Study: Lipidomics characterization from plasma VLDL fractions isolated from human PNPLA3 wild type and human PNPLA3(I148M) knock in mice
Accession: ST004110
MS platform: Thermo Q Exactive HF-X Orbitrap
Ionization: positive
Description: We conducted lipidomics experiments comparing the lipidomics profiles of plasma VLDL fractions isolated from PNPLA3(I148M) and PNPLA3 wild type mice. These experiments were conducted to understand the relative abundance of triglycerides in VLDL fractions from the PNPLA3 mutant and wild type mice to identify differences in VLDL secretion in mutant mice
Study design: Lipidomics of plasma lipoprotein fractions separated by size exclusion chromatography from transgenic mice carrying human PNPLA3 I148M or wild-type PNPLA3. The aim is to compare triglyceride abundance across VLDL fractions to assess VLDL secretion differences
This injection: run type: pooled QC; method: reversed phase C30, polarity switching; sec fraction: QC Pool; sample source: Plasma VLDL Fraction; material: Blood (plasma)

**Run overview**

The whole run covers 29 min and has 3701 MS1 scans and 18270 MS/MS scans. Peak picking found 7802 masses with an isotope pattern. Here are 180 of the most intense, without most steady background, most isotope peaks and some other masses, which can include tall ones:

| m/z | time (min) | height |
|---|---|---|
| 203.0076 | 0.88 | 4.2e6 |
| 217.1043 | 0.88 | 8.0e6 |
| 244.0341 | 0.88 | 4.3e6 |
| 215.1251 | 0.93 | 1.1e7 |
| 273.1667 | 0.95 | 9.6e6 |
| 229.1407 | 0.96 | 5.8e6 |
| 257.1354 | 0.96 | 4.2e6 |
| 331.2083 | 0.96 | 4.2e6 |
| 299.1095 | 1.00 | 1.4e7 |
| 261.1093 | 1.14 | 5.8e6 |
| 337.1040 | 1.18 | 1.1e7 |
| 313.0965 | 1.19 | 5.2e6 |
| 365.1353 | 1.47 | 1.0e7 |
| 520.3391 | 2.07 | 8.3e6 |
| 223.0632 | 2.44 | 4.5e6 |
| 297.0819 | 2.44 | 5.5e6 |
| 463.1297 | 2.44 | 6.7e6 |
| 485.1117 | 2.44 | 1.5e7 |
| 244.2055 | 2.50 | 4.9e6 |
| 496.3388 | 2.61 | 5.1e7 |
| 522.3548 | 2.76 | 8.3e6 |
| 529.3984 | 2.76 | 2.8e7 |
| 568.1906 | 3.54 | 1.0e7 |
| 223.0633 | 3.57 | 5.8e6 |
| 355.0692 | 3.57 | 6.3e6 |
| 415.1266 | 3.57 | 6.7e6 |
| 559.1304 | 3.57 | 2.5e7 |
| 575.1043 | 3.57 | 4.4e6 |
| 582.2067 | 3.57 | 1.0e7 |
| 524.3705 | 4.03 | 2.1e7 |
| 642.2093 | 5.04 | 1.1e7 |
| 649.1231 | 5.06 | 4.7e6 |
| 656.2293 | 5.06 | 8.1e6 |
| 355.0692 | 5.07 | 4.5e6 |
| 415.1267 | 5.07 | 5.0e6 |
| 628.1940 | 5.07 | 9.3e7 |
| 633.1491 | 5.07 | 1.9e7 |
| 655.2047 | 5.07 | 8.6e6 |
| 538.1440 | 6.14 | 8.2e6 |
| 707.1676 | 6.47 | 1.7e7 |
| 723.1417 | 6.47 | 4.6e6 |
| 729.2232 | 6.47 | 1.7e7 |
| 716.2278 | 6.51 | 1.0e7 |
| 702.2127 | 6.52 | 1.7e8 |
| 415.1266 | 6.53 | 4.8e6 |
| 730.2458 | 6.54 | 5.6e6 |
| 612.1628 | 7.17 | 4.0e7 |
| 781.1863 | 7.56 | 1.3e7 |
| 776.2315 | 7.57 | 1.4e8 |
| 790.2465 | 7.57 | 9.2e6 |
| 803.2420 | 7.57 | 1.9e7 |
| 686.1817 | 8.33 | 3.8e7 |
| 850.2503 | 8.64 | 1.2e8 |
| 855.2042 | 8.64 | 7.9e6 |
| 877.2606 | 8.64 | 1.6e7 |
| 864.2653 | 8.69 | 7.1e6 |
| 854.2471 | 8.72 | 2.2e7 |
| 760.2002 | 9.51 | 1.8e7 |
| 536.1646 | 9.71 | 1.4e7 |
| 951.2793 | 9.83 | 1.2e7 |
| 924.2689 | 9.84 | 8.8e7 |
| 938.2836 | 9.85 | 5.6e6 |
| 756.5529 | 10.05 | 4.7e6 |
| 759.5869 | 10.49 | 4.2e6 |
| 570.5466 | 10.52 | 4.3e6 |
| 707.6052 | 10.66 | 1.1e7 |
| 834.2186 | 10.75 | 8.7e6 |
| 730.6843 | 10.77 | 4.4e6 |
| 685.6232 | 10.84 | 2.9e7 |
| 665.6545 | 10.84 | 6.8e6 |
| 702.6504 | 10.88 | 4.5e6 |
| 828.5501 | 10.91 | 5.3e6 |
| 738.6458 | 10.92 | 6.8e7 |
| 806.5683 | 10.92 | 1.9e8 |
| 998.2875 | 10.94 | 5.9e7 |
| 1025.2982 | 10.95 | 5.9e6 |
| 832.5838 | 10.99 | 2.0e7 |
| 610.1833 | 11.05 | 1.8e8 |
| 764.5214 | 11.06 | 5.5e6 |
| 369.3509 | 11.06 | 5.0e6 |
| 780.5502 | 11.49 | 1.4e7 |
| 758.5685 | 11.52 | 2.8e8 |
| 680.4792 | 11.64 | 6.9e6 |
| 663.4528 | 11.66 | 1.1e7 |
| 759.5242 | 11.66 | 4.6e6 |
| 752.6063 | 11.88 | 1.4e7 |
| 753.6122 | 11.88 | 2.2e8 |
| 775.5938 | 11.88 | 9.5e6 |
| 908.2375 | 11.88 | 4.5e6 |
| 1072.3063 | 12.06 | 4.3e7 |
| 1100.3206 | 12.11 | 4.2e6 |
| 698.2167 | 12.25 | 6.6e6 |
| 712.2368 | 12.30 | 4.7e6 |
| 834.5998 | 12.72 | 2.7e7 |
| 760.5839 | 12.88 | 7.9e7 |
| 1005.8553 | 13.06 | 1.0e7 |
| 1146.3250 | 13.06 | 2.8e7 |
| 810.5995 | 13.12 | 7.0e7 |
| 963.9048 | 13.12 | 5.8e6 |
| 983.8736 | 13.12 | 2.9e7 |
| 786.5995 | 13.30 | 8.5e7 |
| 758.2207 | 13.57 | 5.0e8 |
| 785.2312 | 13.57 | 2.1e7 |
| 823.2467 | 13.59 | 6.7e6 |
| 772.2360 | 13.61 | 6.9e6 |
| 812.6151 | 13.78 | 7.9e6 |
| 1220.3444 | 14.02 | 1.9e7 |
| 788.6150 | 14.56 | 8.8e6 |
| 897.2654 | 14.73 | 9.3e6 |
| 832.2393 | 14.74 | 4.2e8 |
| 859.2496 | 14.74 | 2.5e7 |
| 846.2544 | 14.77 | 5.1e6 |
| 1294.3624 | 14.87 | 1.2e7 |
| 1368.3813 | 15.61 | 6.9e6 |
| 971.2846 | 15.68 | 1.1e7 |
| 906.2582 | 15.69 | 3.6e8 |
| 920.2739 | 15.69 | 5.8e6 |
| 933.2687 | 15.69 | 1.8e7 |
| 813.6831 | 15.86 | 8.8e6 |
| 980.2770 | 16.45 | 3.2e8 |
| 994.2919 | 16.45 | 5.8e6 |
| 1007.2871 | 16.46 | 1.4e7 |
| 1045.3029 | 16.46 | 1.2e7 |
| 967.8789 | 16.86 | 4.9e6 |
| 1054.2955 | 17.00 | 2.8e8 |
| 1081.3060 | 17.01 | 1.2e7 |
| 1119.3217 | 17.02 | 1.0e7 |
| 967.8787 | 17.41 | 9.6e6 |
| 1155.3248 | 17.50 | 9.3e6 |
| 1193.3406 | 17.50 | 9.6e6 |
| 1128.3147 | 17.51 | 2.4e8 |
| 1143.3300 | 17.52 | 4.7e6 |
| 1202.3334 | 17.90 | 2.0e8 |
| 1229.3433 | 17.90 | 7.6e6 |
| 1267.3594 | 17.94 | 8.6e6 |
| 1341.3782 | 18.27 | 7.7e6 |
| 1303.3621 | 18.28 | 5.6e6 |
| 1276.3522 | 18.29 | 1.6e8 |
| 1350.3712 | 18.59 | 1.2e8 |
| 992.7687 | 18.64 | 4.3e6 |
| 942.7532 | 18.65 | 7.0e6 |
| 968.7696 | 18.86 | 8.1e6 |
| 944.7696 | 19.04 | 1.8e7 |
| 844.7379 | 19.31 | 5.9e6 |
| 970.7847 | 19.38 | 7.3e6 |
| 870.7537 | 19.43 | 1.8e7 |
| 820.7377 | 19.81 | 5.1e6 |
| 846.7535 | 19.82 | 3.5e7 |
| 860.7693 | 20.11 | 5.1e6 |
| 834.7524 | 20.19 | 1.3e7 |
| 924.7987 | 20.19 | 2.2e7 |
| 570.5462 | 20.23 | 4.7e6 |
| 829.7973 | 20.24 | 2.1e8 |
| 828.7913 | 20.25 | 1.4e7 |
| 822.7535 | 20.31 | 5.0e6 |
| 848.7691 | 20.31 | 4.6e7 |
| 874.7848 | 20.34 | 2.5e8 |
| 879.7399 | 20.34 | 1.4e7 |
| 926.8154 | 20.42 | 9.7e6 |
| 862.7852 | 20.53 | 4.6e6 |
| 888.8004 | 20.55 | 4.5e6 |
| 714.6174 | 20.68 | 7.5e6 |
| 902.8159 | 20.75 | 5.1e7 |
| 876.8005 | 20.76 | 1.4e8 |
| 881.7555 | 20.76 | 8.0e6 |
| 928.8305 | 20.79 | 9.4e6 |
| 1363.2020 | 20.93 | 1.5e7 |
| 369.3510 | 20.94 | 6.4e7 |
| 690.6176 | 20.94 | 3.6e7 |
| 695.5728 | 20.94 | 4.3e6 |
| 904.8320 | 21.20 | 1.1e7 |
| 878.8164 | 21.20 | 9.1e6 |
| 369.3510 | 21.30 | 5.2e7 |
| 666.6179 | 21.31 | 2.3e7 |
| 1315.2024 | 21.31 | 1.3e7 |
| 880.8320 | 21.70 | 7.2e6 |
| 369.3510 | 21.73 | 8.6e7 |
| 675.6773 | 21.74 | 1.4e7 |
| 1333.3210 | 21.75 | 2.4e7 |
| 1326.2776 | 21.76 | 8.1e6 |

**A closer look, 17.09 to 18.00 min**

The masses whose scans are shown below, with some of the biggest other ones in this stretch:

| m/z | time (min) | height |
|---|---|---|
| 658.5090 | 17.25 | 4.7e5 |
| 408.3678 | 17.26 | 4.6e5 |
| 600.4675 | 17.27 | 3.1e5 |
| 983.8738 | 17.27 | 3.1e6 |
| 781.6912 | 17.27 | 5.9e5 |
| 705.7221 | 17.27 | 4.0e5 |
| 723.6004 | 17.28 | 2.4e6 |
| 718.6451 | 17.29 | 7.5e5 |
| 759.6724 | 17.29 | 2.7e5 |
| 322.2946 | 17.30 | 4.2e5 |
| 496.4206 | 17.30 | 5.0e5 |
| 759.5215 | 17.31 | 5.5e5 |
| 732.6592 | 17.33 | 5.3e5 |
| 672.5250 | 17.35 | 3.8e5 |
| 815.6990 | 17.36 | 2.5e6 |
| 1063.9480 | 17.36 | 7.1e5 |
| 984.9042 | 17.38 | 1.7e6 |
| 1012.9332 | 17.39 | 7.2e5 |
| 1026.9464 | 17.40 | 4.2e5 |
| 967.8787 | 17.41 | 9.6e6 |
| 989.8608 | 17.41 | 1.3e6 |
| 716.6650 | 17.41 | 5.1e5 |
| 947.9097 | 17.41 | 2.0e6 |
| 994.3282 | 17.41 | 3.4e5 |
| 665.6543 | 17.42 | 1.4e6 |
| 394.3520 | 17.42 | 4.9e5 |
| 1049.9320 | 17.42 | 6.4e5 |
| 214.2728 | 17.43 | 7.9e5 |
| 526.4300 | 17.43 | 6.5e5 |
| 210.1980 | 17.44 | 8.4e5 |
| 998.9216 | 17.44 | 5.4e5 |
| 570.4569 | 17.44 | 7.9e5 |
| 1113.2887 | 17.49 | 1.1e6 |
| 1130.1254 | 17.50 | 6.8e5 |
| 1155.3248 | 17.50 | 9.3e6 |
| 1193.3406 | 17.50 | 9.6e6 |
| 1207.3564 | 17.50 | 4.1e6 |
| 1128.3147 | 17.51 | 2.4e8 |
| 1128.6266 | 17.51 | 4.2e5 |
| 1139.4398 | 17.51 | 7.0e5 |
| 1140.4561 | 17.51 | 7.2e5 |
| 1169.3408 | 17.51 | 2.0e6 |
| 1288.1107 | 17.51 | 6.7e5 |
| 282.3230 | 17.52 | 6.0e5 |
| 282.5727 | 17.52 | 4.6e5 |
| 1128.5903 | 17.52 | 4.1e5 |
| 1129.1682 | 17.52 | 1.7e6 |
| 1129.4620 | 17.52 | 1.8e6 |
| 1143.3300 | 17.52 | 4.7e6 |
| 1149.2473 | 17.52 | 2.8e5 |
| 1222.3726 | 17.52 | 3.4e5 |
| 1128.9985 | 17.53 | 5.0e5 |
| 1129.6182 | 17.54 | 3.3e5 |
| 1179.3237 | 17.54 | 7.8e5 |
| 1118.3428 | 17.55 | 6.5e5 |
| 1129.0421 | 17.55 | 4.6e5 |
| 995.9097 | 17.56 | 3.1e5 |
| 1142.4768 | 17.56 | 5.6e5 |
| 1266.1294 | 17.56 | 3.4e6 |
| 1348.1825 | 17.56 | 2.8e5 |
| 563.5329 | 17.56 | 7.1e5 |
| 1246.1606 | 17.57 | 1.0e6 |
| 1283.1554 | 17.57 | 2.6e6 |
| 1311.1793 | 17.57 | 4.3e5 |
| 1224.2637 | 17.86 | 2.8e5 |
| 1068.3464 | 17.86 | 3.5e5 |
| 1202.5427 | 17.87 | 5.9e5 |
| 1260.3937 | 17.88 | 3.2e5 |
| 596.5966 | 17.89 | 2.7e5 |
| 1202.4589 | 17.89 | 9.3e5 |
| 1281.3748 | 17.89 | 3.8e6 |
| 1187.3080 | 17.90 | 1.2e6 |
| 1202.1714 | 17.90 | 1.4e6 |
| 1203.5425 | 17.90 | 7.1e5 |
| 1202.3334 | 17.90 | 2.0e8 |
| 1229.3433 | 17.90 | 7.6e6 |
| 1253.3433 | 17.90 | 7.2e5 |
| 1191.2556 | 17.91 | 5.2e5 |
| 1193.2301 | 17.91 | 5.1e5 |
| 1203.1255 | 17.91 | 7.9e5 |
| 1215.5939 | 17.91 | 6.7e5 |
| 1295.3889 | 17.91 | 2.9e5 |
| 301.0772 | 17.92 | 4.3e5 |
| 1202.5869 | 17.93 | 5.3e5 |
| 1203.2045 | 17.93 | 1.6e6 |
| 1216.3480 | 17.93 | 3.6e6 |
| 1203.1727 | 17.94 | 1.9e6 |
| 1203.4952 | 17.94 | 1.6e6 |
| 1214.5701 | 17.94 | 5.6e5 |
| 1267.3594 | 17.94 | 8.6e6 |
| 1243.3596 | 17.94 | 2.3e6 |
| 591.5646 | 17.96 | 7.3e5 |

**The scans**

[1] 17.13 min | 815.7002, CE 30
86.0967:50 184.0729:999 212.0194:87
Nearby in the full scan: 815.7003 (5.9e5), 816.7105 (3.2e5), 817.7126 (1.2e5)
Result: SM 42:1;O2, C47H95N2O6P, [M+H]+; sphingomyelin by its class-specific fragments.
Annotated peaks:
86.0967 C5H12N+
184.0729 C5H15NO4P+

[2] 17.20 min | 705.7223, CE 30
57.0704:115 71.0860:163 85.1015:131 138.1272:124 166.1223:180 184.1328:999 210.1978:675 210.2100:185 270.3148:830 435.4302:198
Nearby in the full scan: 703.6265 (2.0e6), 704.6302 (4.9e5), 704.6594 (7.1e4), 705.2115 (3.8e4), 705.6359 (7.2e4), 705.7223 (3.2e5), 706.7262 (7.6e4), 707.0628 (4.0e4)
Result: Fragments with one fitting formula: 166.1223 C10H16NO+, 85.1015 C6H13+, 71.0860 C5H11+, 57.0704 C4H9+.

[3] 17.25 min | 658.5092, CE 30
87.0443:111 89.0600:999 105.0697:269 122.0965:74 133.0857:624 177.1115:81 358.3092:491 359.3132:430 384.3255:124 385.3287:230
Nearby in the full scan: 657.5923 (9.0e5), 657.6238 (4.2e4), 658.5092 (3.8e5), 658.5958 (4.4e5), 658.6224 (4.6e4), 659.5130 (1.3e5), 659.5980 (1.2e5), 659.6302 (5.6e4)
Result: Ion C33H72NO11+, likely [M+NH4]+ of C33H68O11; structure open. The spectrum may be mixed.
Candidates for C33H68O11 [M+NH4]+, with the chance of each:
C13-Alcohol-10-ethoxylate, CCCCCCCCCCCCCOCCOCCOCCOCCOCCOCCOCCOCCOCCOCCO (0.37)
not listed (0.63)
Annotated peaks:
87.0443 C4H7O2+
89.0600 C4H9O2+
105.0697 C8H9+
133.0857 C6H13O3+
177.1115 C8H17O4+

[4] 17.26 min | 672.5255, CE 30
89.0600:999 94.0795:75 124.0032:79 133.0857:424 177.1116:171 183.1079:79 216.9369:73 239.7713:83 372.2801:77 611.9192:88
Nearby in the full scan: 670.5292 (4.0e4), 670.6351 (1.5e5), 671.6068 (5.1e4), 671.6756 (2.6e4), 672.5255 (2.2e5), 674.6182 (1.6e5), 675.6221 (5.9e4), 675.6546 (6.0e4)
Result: [M+NH4]+ of C34H70O11; a weak lead is CCCCCCCCCCCCCCOCCOCCOCCOCCOCCOCCOCCOCCOCCOCCO or something close to it. Likely class: Organooxygen compounds.
Candidates for C34H70O11 [M+NH4]+, with the chance of each:
CCCCCCCCCCCCCCOCCOCCOCCOCCOCCOCCOCCOCCOCCOCCO (0.38)
not listed (0.62)
Annotated peaks:
89.0600 C4H9O2+
133.0857 C6H13O3+
177.1116 C8H17O4+

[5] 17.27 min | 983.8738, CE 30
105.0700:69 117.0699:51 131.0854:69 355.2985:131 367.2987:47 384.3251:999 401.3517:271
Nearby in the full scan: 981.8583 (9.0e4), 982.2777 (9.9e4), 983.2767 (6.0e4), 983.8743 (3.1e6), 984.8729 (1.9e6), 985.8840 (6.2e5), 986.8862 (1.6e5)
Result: Fragments with one fitting formula: 131.0854 C10H11+, 117.0699 C9H9+, 105.0700 C8H9+.

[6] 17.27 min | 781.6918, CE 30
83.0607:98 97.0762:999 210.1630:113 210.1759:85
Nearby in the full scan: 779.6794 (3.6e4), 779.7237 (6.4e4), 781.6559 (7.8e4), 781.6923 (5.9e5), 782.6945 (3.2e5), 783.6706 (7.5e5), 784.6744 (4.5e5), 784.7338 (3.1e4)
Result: Fragments with one fitting formula: 97.0762 C5H9N2+, 83.0607 C4H7N2+.

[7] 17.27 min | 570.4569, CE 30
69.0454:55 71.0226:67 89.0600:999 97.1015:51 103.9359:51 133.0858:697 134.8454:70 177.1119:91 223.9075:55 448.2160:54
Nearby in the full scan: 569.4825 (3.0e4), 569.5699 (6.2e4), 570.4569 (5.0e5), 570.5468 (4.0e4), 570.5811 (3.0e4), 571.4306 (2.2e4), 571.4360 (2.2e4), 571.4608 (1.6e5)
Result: Ion C29H64NO9+, likely [M+NH4]+ of C29H60O9; structure open. Likely class: Organooxygen compounds.
Candidates for C29H60O9 [M+NH4]+, with the chance of each:
CCCCCCCCCCCC(C)OCCOCCOCCOCCOCCOCCOCCOCCO (0.26)
CCCCCCCCCCCCCOCCOCCOCCOCCOCCOCCOCCOCCO (0.14)
CCCCCCCCCCC(CC)OCCOCCOCCOCCOCCOCCOCCOCCO (in silico) (0.04)
CCCCCCC(CCCCCC)OCCOCCOCCOCCOCCOCCOCCOCCO (in silico) (0.03)
not listed (0.53)
Annotated peaks:
89.0600 C4H9O2+
97.1015 C7H13+
133.0858 C6H13O3+
177.1119 C8H17O4+

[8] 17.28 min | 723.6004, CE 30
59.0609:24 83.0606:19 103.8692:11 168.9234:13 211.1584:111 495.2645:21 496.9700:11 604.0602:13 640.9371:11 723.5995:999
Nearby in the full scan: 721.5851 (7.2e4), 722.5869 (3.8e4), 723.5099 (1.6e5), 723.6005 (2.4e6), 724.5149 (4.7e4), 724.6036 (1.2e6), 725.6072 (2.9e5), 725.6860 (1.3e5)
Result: Fragments with one fitting formula: 83.0606 C4H7N2+, 59.0609 C2H7N2+.

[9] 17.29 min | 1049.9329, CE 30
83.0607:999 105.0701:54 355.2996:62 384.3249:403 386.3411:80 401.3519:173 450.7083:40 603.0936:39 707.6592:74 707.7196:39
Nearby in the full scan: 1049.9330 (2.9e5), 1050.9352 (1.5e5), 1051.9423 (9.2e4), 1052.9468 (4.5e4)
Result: Fragments with one fitting formula: 105.0701 C8H9+, 83.0607 C4H7N2+.

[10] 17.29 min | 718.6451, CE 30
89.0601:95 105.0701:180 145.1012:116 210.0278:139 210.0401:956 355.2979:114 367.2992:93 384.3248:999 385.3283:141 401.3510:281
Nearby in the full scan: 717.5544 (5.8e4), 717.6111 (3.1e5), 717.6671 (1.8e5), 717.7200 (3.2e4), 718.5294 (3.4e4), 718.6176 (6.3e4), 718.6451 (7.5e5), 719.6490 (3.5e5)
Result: Fragments with one fitting formula: 145.1012 C11H13+, 105.0701 C8H9+, 89.0601 C4H9O2+.

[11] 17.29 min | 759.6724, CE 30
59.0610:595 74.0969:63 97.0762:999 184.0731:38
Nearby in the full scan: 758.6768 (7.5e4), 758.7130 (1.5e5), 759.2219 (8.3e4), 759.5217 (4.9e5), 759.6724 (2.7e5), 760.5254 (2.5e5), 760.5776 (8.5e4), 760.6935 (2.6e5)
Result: Fragments with one fitting formula: 97.0762 C5H9N2+, 74.0969 C4H12N+. The spectrum may be mixed.

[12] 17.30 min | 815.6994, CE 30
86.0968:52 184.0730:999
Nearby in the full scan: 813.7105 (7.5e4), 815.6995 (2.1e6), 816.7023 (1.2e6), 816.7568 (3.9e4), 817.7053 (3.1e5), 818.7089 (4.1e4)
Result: [M+H]+ of SM 42:1;O2, C47H95N2O6P.
Annotated peaks:
86.0968 C5H12N+
184.0730 C5H15NO4P+

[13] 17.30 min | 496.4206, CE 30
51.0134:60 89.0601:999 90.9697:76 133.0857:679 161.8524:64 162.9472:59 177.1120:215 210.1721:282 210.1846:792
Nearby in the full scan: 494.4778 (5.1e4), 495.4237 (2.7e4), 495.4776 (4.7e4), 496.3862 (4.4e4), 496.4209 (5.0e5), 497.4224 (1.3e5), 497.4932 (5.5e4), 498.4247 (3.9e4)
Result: Ion formula C26H58NO7+; adduct and structure open. Likely class: Organooxygen compounds.
Annotated peaks:
210.1846 C13H24NO+

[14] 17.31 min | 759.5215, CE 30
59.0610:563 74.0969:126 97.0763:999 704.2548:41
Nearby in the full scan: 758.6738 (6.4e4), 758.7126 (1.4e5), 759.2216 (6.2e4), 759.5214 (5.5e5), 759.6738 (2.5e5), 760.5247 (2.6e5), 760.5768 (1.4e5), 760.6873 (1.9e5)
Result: Fragments with one fitting formula: 97.0763 C5H9N2+, 74.0969 C4H12N+.

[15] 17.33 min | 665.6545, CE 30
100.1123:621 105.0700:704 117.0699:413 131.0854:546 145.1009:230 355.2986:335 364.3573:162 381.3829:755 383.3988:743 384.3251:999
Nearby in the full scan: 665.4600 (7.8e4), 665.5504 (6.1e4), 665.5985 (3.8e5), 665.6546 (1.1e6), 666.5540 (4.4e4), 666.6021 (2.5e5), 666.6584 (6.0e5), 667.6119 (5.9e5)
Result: Ion C42H85N2O3+, likely [M+H]+ of C42H84N2O3; structure open.
Candidates for C42H84N2O3 [M+H]+, with the chance of each:
CCCCCCCCCCCCCCCCCC(=O)NCCCCCCNC(=O)CCCCCCCCCCC(O)CCCCCC (in silico) (0.11)
not listed (0.89)
Annotated peaks:
100.1123 C6H14N+
105.0700 C8H9+
117.0699 C9H9+
131.0854 C10H11+
145.1009 C11H13+
364.3573 C24H46NO+
383.3988 C24H51N2O+

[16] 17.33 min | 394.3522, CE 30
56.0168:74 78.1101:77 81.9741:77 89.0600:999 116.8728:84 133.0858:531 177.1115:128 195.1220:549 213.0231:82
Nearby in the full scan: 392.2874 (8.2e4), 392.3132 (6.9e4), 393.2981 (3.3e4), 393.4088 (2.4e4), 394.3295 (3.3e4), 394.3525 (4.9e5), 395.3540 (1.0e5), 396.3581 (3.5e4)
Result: Ion C21H48NO5+, likely [M+NH4]+ of C21H44O5; structure open. Likely class: Organooxygen compounds.
Candidates for C21H44O5 [M+NH4]+, with the chance of each:
2-[2-[2-(2-tridecoxyethoxy)ethoxy]ethoxy]ethanol, CCCCCCCCCCCCCOCCOCCOCCOCCO (0.09)
2-[2-[2-(2-tridecan-7-yloxyethoxy)ethoxy]ethoxy]ethanol, CCCCCCC(CCCCCC)OCCOCCOCCOCCO (0.06)
CCCCCCCCCCCC(C)OCCOCCOCCOCCO (in silico) (0.04)
not listed (0.81)
Annotated peaks:
195.1220 C8H19O5+

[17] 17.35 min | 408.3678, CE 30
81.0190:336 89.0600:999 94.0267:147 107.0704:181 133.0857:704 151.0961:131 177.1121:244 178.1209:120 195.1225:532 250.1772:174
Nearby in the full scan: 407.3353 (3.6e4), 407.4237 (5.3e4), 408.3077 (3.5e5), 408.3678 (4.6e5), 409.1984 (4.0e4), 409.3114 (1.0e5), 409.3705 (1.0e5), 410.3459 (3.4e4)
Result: [M+NH4]+ of C22H46O5; a weak lead is 2-[2-[2-(2-tetradecoxyethoxy)ethoxy]ethoxy]ethanol, CCCCCCCCCCCCCCOCCOCCOCCOCCO or something close to it. Likely class: Organooxygen compounds.
Candidates for C22H46O5 [M+NH4]+, with the chance of each:
2-[2-[2-(2-tetradecoxyethoxy)ethoxy]ethoxy]ethanol, CCCCCCCCCCCCCCOCCOCCOCCOCCO (0.37)
not listed (0.63)
Annotated peaks:
107.0704 C4H11O3+
151.0961 C6H15O4+
195.1225 C8H19O5+

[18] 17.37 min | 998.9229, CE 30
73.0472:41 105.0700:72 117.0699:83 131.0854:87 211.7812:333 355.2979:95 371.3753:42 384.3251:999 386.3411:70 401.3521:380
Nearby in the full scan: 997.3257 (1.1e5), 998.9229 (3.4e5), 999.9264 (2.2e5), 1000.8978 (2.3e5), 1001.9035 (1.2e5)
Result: Fragments with one fitting formula: 131.0854 C10H11+, 117.0699 C9H9+, 105.0700 C8H9+.

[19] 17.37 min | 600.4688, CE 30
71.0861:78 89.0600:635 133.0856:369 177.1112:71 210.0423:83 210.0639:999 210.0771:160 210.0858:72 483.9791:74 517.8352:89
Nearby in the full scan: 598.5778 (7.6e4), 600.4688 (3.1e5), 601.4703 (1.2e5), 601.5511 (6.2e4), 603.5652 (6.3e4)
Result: Fragments with one fitting formula: 133.0856 C6H13O3+, 89.0600 C4H9O2+, 71.0861 C5H11+.

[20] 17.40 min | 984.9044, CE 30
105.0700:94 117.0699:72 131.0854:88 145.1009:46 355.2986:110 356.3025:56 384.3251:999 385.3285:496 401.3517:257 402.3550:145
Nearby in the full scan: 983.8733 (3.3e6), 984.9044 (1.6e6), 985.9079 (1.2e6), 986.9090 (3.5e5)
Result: Fragments with one fitting formula: 131.0854 C10H11+, 117.0699 C9H9+, 105.0700 C8H9+.

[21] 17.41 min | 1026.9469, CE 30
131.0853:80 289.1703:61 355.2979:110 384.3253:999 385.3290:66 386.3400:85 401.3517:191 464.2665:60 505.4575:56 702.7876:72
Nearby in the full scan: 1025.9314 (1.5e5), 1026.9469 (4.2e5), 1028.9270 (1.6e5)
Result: Fragments with one fitting formula: 131.0853 C10H11+.

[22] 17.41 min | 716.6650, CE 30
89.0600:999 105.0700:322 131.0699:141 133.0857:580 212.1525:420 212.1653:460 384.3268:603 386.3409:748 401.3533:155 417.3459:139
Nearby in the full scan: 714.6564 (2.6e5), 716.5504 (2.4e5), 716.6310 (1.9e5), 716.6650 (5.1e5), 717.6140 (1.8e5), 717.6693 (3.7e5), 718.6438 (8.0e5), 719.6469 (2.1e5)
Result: Fragments with one fitting formula: 133.0857 C6H13O3+, 131.0699 C6H11O3+, 105.0700 C8H9+, 89.0600 C4H9O2+.

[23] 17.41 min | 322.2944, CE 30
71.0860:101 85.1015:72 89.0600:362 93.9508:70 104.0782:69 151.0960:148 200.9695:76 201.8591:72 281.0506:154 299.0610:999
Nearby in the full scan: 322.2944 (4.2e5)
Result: Fragments with one fitting formula: 89.0600 C4H9O2+, 85.1015 C6H13+, 71.0860 C5H11+.

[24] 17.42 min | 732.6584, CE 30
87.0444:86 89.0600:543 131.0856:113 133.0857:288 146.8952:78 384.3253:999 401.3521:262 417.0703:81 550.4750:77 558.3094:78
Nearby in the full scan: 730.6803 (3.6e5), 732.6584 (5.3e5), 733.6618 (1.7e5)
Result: Fragments with one fitting formula: 133.0857 C6H13O3+, 131.0856 C10H11+, 89.0600 C4H9O2+, 87.0444 C4H7O2+.

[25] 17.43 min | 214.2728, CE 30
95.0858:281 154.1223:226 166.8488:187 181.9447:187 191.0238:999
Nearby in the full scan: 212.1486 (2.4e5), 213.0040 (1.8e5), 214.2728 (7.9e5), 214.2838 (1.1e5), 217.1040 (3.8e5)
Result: No annotation.

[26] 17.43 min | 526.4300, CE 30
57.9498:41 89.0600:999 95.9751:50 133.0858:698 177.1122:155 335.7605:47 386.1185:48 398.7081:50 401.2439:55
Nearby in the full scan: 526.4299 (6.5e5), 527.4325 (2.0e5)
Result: Ion C27H60NO8+, likely [M+NH4]+ of C27H56O8; structure open. Likely class: Organooxygen compounds.
Candidates for C27H56O8 [M+NH4]+, with the chance of each:
CCCCCCCCCCCCCOCCOCCOCCOCCOCCOCCOCCO (0.19)
CCCCCCCCCCCC(C)OCCOCCOCCOCCOCCOCCOCCO (in silico) (0.10)
not listed (0.71)

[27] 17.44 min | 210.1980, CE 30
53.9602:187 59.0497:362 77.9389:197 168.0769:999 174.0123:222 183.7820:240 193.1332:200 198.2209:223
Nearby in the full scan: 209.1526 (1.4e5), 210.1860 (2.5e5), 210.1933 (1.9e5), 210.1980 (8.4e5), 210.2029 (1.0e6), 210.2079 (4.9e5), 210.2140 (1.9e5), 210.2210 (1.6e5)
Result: Unassigned. The spectrum may be mixed.

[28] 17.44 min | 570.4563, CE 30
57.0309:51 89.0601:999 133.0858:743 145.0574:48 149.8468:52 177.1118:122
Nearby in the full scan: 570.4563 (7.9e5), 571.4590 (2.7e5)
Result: Ion C29H64NO9+, likely [M+NH4]+ of C29H60O9; structure open. Likely class: Organooxygen compounds.
Candidates for C29H60O9 [M+NH4]+, with the chance of each:
CCCCCCCCCCCC(C)OCCOCCOCCOCCOCCOCCOCCOCCO (0.26)
CCCCCCCCCCCCCOCCOCCOCCOCCOCCOCCOCCOCCO (0.14)
CCCCCCCCCCC(CC)OCCOCCOCCOCCOCCOCCOCCOCCO (in silico) (0.04)
CCCCCCC(CCCCCC)OCCOCCOCCOCCOCCOCCOCCOCCO (in silico) (0.03)
not listed (0.53)
Annotated peaks:
89.0601 C4H9O2+
133.0858 C6H13O3+
177.1118 C8H17O4+

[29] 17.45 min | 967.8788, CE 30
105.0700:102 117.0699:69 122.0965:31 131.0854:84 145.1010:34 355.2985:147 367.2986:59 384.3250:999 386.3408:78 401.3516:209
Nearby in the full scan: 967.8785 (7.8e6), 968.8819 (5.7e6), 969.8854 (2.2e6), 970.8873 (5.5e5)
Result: Fragments with one fitting formula: 131.0854 C10H11+, 117.0699 C9H9+, 105.0700 C8H9+.

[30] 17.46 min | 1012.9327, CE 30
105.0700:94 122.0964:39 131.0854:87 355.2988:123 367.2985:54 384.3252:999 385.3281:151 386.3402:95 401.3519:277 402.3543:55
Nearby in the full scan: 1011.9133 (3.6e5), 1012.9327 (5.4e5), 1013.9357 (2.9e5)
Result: Fragments with one fitting formula: 131.0854 C10H11+, 105.0700 C8H9+.

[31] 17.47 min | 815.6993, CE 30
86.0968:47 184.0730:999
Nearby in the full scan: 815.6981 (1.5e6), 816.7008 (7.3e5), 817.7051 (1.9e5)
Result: [M+H]+ of SM 42:1;O2, C47H95N2O6P.
Annotated peaks:
86.0968 C5H12N+
184.0730 C5H15NO4P+

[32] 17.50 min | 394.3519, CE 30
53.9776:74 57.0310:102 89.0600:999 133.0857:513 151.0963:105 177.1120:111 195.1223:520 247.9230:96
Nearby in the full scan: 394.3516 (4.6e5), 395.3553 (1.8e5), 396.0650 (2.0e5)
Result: Ion C21H48NO5+, likely [M+NH4]+ of C21H44O5; structure open. Likely class: Organooxygen compounds.
Candidates for C21H44O5 [M+NH4]+, with the chance of each:
2-[2-[2-(2-tridecoxyethoxy)ethoxy]ethoxy]ethanol, CCCCCCCCCCCCCOCCOCCOCCOCCO (0.09)
2-[2-[2-(2-tridecan-7-yloxyethoxy)ethoxy]ethoxy]ethanol, CCCCCCC(CCCCCC)OCCOCCOCCOCCO (0.06)
CCCCCCCCCCCC(C)OCCOCCOCCOCCO (in silico) (0.04)
not listed (0.81)
Annotated peaks:
151.0963 C6H15O4+
195.1223 C8H19O5+

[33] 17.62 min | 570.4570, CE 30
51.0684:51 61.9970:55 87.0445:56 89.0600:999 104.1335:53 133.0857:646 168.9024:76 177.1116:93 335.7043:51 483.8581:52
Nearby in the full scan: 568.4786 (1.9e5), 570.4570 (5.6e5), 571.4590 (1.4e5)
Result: Ion C29H64NO9+, likely [M+NH4]+ of C29H60O9; structure open. Likely class: Organooxygen compounds.
Candidates for C29H60O9 [M+NH4]+, with the chance of each:
CCCCCCCCCCCC(C)OCCOCCOCCOCCOCCOCCOCCOCCO (0.26)
CCCCCCCCCCCCCOCCOCCOCCOCCOCCOCCOCCOCCO (0.14)
CCCCCCCCCCC(CC)OCCOCCOCCOCCOCCOCCOCCOCCO (in silico) (0.04)
CCCCCCC(CCCCCC)OCCOCCOCCOCCOCCOCCOCCOCCO (in silico) (0.03)
not listed (0.53)
Annotated peaks:
87.0445 C4H7O2+
89.0600 C4H9O2+
133.0857 C6H13O3+
177.1116 C8H17O4+

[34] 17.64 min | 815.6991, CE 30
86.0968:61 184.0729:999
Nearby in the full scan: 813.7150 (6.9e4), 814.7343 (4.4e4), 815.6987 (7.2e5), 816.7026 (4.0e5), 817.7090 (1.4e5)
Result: [M+H]+ of SM 42:1;O2, C47H95N2O6P.
Annotated peaks:
86.0968 C5H12N+
184.0729 C5H15NO4P+

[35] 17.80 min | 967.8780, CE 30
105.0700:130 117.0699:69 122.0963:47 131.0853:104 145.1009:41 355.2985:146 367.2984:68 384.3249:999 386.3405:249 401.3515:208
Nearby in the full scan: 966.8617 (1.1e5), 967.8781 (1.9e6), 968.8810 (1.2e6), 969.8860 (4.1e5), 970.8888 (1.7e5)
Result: Fragments with one fitting formula: 131.0853 C10H11+, 117.0699 C9H9+, 105.0700 C8H9+.

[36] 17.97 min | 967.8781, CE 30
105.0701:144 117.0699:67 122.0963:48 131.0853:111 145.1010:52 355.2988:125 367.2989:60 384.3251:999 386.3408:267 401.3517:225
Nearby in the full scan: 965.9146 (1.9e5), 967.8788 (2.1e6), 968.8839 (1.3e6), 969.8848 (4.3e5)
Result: Fragments with one fitting formula: 145.1010 C11H13+, 131.0853 C10H11+, 117.0699 C9H9+, 105.0701 C8H9+.

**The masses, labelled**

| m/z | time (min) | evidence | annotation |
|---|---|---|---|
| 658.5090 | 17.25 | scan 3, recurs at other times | probably C33H68O11 [M+NH4]+ (the spectrum may be mixed) (perhaps background, or a peak's tail) |
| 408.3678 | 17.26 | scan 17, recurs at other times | tentatively 2-[2-[2-(2-tetradecoxyethoxy)ethoxy]ethoxy]ethanol or an isomer, C22H46O5 [M+NH4]+, usually a lab contaminant (perhaps background, or a peak's tail) |
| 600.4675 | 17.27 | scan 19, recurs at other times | not assigned (perhaps background, or a peak's tail) |
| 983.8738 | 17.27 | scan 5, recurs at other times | not assigned (perhaps background, or a peak's tail) |
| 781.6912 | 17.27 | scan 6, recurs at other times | not assigned (perhaps background, or a peak's tail) |
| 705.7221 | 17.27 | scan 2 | not assigned |
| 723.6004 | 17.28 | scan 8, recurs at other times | not assigned (perhaps background, or a peak's tail) |
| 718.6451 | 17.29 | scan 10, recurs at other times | not assigned (perhaps background, or a peak's tail) |
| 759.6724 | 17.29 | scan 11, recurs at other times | not assigned (perhaps background, or a peak's tail) |
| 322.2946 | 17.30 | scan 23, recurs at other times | not assigned (perhaps background, or a peak's tail) |
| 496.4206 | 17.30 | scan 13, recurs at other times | C26H58NO7+ (perhaps background, or a peak's tail) |
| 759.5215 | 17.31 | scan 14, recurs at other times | not assigned (perhaps background, or a peak's tail) |
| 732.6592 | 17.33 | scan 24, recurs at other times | not assigned (perhaps background, or a peak's tail) |
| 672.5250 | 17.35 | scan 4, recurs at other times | tentatively CCCCCCCCCCCCCCOCCOCCOCCOCCOCCOCCOCCOCCOCCOCCO or an isomer, C34H70O11 [M+NH4]+, usually a lab contaminant (perhaps background, or a peak's tail) |
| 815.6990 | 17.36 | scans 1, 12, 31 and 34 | SM 42:1;O2, C47H95N2O6P [M+H]+ |
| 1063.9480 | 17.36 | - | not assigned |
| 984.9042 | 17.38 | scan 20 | not assigned |
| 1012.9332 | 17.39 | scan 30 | not assigned |
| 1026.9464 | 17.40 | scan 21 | not assigned |
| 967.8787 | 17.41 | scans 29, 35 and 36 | not assigned |
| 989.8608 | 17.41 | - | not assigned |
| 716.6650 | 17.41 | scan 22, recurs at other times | not assigned (perhaps background, or a peak's tail) |
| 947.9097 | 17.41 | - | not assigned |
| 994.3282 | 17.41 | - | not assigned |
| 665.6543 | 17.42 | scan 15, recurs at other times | probably C42H84N2O3 [M+H]+ (perhaps background, or a peak's tail) |
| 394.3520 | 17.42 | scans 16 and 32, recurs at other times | probably C21H44O5 [M+NH4]+ (perhaps background, or a peak's tail) |
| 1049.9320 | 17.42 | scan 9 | not assigned |
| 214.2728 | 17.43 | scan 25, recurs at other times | not assigned (perhaps background, or a peak's tail) |
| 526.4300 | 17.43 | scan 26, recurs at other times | probably C27H56O8 [M+NH4]+ (perhaps background, or a peak's tail) |
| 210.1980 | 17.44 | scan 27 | not assigned |
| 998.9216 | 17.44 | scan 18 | not assigned |
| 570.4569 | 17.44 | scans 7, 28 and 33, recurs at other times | probably C29H60O9 [M+NH4]+ (perhaps background, or a peak's tail) |
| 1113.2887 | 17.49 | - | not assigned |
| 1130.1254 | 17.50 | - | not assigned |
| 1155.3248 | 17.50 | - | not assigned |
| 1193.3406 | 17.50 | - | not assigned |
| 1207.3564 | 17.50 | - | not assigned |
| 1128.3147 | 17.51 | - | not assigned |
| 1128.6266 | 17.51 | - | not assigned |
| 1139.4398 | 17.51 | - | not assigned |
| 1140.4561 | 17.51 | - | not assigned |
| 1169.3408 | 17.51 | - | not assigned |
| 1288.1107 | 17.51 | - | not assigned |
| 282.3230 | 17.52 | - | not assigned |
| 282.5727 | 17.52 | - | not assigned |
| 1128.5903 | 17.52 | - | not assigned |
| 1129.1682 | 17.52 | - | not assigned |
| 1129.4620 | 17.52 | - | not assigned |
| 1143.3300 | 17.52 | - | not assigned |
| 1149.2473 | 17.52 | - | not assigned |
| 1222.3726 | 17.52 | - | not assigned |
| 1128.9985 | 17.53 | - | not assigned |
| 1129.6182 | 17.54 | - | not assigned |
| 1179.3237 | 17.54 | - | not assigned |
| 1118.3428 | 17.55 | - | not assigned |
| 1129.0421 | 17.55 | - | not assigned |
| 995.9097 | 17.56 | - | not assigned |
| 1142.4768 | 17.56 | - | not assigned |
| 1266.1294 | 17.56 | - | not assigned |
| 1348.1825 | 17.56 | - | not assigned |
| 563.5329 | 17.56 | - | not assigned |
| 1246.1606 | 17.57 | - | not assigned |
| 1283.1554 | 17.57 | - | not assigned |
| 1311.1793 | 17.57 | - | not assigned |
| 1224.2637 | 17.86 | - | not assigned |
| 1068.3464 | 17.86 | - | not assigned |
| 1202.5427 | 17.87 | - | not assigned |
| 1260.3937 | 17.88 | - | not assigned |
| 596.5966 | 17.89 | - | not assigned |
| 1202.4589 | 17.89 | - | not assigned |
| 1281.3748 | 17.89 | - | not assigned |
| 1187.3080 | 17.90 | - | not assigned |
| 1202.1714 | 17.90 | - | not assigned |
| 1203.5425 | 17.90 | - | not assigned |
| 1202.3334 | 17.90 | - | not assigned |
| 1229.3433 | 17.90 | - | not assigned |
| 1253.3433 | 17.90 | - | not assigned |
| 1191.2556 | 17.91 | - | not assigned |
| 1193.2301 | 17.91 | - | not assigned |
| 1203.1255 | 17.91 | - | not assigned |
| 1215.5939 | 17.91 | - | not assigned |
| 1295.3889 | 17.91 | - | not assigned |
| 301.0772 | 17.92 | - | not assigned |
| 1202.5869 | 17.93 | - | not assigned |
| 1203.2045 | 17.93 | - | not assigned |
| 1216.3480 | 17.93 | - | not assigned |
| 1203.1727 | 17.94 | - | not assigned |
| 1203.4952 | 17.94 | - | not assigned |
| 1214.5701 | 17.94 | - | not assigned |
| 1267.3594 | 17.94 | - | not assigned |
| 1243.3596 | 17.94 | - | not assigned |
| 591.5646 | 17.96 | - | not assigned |